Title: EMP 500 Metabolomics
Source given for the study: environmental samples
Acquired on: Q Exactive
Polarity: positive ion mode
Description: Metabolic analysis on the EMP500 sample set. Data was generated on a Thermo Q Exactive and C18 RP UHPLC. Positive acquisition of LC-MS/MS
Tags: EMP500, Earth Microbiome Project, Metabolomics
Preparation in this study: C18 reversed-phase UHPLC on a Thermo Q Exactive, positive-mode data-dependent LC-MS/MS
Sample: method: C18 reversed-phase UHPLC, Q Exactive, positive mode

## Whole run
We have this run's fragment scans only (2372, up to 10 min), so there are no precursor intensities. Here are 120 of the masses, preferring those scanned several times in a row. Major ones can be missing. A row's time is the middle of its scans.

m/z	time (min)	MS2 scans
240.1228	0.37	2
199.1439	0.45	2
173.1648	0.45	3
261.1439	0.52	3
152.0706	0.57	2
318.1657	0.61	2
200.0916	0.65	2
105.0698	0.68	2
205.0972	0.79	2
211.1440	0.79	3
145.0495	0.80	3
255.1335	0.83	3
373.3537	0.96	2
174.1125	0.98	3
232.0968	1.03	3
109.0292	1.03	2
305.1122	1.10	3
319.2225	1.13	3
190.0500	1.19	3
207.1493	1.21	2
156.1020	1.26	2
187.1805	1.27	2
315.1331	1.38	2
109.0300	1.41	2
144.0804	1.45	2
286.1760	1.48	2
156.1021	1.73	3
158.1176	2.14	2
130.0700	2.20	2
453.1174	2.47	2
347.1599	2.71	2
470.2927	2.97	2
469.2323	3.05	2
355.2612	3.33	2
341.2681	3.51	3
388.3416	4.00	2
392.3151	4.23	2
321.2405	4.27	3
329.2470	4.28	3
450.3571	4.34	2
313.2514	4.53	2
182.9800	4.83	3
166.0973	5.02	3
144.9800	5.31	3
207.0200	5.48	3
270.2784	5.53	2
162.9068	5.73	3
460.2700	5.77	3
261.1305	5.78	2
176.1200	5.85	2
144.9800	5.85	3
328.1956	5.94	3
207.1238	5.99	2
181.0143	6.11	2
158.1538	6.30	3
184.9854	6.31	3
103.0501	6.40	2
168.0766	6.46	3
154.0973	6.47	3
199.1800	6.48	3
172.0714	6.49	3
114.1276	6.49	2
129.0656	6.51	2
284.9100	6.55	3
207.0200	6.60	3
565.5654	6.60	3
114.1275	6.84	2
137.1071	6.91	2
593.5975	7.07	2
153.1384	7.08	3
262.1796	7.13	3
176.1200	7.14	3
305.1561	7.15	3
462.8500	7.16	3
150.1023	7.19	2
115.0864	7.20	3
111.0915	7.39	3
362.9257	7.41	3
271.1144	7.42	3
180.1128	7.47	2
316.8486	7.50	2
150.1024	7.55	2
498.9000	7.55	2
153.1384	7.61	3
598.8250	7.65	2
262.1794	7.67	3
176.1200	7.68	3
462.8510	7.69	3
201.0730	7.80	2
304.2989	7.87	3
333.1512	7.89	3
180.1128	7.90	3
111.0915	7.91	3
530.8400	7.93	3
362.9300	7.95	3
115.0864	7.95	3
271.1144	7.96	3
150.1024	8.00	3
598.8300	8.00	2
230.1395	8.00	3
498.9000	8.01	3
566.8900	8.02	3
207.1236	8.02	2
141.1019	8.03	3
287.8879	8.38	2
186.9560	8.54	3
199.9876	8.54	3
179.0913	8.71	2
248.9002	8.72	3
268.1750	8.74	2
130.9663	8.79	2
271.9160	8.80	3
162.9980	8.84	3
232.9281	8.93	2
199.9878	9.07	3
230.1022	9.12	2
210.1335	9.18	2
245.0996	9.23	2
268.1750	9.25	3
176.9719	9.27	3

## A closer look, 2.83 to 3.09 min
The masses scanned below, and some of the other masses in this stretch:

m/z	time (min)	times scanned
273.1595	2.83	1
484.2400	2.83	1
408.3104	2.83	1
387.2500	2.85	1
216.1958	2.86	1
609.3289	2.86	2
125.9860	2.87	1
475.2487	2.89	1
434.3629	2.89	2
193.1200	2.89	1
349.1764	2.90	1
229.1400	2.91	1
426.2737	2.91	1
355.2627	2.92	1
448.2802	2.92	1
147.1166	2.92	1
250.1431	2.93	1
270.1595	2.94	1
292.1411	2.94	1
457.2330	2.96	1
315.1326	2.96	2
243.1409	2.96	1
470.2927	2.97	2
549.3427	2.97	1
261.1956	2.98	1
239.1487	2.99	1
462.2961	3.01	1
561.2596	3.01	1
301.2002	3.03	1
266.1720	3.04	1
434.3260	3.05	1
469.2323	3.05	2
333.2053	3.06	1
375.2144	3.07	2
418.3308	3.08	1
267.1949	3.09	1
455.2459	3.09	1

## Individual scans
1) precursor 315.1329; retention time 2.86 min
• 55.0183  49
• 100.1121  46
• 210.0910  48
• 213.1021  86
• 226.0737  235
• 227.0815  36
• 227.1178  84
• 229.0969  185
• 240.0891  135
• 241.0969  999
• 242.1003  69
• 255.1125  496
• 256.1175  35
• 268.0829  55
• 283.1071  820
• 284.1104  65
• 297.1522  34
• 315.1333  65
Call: Ion C17H19N2O4+, likely [M+H]+ of C17H18N2O4; structure open. Confidence 0.79.

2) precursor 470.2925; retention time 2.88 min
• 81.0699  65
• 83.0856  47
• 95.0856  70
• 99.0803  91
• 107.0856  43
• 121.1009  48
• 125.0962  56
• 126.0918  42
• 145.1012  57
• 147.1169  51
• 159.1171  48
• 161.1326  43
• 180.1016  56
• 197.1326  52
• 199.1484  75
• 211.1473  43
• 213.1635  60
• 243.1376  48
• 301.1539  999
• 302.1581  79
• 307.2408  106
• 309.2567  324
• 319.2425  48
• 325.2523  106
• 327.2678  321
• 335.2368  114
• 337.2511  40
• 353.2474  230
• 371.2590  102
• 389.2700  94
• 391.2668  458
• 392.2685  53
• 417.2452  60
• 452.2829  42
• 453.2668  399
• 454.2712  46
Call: Losses from the precursor: NH3 to 453.2668. Low-mass fragments fit 147.1169 C11H15+, 145.1012 C11H13+, 95.0856 C7H11+, 81.0699 C6H9+.

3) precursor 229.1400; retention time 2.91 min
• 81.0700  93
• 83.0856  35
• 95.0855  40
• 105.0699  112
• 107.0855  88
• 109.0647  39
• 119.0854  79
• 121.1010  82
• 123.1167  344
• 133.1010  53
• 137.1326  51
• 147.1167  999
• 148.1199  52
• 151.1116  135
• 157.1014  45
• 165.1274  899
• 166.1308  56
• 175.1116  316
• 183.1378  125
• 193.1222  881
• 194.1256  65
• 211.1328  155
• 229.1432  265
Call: No confident match or formula.

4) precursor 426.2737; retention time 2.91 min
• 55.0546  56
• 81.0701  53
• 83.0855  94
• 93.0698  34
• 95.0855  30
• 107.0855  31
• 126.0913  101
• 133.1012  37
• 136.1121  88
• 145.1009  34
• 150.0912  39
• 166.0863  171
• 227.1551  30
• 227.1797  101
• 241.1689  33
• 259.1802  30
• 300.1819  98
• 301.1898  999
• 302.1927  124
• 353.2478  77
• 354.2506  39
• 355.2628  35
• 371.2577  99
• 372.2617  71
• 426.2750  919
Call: Tentative formulas, best first: C25H36N3O3+ 0.17. Low-mass fragments fit 136.1121 C9H14N+, 83.0855 C6H11+, 81.0701 C6H9+, 55.0546 C4H7+.

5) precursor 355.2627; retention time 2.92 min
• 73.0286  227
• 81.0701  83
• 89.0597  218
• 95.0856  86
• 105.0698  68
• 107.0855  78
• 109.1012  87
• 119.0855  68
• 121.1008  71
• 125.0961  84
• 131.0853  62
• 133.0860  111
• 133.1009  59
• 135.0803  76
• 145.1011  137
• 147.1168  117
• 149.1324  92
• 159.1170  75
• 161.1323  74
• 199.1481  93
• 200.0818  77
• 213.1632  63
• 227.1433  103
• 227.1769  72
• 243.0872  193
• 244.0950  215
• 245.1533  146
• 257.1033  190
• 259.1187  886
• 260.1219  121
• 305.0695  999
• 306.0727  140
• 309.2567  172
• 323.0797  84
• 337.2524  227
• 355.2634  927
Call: Ion formula probably C24H35O2+. Much of the strong signal is not assigned to this ion.

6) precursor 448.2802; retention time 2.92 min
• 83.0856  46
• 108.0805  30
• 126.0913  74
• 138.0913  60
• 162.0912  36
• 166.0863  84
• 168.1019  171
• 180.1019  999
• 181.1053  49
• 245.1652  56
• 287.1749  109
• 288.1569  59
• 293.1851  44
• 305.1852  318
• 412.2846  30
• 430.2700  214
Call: Ion formula probably C24H38N3O5+. Confidence 0.61.

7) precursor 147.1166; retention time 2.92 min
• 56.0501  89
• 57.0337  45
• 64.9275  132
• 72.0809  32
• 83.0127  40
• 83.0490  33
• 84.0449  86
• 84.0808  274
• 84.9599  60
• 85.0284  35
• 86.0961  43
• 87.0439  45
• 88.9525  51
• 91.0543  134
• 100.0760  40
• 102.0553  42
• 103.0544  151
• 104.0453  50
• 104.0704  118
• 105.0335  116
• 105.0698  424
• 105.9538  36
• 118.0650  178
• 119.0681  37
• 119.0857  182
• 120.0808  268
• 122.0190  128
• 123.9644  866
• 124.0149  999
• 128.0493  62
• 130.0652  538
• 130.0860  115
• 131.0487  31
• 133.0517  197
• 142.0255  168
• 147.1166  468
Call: Losses from the precursor: C2H4 to 119.0857, C3H6 to 105.0698, C4H8 to 91.0543. Low-mass fragments fit 119.0857 C9H11+, 105.0698 C8H9+, 103.0544 C8H7+, 91.0543 C7H7+.

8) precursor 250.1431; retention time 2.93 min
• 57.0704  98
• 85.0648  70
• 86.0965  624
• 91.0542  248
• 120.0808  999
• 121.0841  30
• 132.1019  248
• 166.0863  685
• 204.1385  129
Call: Putatively 2-pentanamido-3-phenylpropanoic acid (C14H19NO3, [M+H]+): CCCCC(=O)NC(Cc1ccccc1)C(=O)O

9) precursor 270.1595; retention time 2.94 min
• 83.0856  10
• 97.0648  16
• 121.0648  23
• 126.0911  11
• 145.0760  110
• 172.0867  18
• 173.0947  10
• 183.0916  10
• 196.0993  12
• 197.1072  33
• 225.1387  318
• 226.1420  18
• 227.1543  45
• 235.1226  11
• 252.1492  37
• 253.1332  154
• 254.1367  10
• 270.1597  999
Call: Ion C16H20N3O+, likely [M+H]+ of C16H19N3O; structure open. Confidence 0.78.

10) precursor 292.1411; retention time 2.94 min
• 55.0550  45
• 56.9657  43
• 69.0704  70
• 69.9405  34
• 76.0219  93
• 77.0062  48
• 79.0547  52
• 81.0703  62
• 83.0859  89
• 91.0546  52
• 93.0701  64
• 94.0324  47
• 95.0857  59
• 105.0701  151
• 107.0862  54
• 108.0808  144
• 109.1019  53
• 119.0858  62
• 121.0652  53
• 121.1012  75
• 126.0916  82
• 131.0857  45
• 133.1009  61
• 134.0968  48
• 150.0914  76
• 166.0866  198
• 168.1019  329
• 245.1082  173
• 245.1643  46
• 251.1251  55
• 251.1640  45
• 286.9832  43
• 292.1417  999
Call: Appears at about the same time as scan 9, and together they fit one molecule, C16H19N3O, as [M+H]+ there and [M+Na]+ here. From this scan alone: Low-mass fragments fit 126.0916 C7H12NO+, 121.1012 C9H13+, 108.0808 C7H10N+, 105.0701 C8H9+, 83.0859 C6H11+.

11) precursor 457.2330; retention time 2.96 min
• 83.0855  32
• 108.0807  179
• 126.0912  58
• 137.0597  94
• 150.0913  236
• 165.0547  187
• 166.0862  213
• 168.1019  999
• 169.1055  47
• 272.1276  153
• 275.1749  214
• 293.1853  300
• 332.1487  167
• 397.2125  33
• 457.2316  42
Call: Ion formula probably C25H33N2O6+. A better scan would help confirm this. Confidence 0.59.

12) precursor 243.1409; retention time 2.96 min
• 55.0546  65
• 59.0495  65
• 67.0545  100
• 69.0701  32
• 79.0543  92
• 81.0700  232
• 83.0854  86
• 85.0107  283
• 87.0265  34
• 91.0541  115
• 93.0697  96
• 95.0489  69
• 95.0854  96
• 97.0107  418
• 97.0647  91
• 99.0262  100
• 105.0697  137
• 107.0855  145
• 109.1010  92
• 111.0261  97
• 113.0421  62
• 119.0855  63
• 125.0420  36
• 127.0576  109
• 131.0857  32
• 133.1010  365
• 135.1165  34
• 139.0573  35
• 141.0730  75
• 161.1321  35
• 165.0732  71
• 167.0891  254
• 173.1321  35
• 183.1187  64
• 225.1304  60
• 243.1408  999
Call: Ion formula probably C13H23O2S+. Confidence 0.70.

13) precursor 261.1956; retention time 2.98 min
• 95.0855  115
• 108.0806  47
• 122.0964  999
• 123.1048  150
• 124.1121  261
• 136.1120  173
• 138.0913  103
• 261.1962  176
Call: Composition C16H25N2O+; not identified further. Confidence 0.98.

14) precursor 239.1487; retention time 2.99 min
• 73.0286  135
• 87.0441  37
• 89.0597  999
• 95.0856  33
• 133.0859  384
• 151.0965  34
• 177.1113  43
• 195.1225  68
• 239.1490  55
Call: Likely pentaethylene glycol, OCCOCCOCCOCCOCCO (C10H22O6, [M+H]+). Confidence 0.87. Likely class: Organooxygen compounds.
Ranked candidates for C10H22O6 [M+H]+: 0.87 pentaethylene glycol, OCCOCCOCCOCCOCCO; 0.13 other

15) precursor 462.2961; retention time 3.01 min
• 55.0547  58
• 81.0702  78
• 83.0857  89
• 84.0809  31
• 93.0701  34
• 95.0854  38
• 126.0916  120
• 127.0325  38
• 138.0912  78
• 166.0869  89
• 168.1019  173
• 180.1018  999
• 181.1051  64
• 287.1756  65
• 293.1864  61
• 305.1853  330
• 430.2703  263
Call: Tentative formulas, best first: C25H40N3O5+ 0.20. Losses from the precursor: CH4O to 430.2703. Low-mass fragments fit 126.0916 C7H12NO+, 83.0857 C6H11+, 81.0702 C6H9+, 55.0547 C4H7+.

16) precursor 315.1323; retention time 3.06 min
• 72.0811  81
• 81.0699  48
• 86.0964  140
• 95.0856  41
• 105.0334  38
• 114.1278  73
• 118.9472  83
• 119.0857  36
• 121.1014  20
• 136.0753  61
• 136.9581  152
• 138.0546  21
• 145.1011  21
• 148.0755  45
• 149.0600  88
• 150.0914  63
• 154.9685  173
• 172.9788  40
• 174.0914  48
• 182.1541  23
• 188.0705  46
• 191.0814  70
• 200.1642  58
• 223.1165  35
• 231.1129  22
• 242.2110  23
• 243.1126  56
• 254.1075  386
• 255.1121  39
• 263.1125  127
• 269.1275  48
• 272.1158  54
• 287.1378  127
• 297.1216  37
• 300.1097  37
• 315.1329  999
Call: Composition C17H19N2O4+; not identified further. A better scan would help confirm this.

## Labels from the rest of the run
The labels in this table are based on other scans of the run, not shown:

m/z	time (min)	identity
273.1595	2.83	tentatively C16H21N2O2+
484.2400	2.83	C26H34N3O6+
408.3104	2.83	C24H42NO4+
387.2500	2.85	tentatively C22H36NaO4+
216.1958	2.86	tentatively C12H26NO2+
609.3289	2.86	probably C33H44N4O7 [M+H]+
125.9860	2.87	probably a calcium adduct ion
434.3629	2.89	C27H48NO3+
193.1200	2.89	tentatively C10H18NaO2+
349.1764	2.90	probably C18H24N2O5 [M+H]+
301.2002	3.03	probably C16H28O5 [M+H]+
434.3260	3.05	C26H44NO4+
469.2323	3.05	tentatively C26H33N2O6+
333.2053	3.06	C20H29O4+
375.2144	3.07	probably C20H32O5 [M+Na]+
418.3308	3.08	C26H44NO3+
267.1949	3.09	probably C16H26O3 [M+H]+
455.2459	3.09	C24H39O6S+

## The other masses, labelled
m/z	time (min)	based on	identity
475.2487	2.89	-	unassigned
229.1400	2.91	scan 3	unassigned
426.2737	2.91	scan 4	unassigned
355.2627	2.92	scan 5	tentatively C24H35O2+ (the spectrum may be mixed)
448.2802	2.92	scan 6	tentatively C24H38N3O5+
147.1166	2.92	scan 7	unassigned
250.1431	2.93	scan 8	putatively 2-pentanamido-3-phenylpropanoic acid, C14H19NO3 [M+H]+
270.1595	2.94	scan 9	probably C16H19N3O [M+H]+
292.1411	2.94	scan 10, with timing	probably [M+Na]+ of the molecule that gives 270.1595 (C16H19N3O)
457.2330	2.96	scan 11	tentatively C25H33N2O6+
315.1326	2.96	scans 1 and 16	probably C17H18N2O4 [M+H]+
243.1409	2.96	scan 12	tentatively C13H23O2S+
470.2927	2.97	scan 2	unassigned
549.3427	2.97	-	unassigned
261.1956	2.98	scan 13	C16H25N2O+
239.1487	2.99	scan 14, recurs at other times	likely pentaethylene glycol, C10H22O6 [M+H]+, usually a lab contaminant (perhaps background, or a peak's tail)
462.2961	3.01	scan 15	unassigned
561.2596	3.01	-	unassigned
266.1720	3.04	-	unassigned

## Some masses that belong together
- At 2.94 min, 2 masses probably come from one molecule, C16H19N3O: 270.1595 [M+H]+ and 292.1411 [M+Na]+.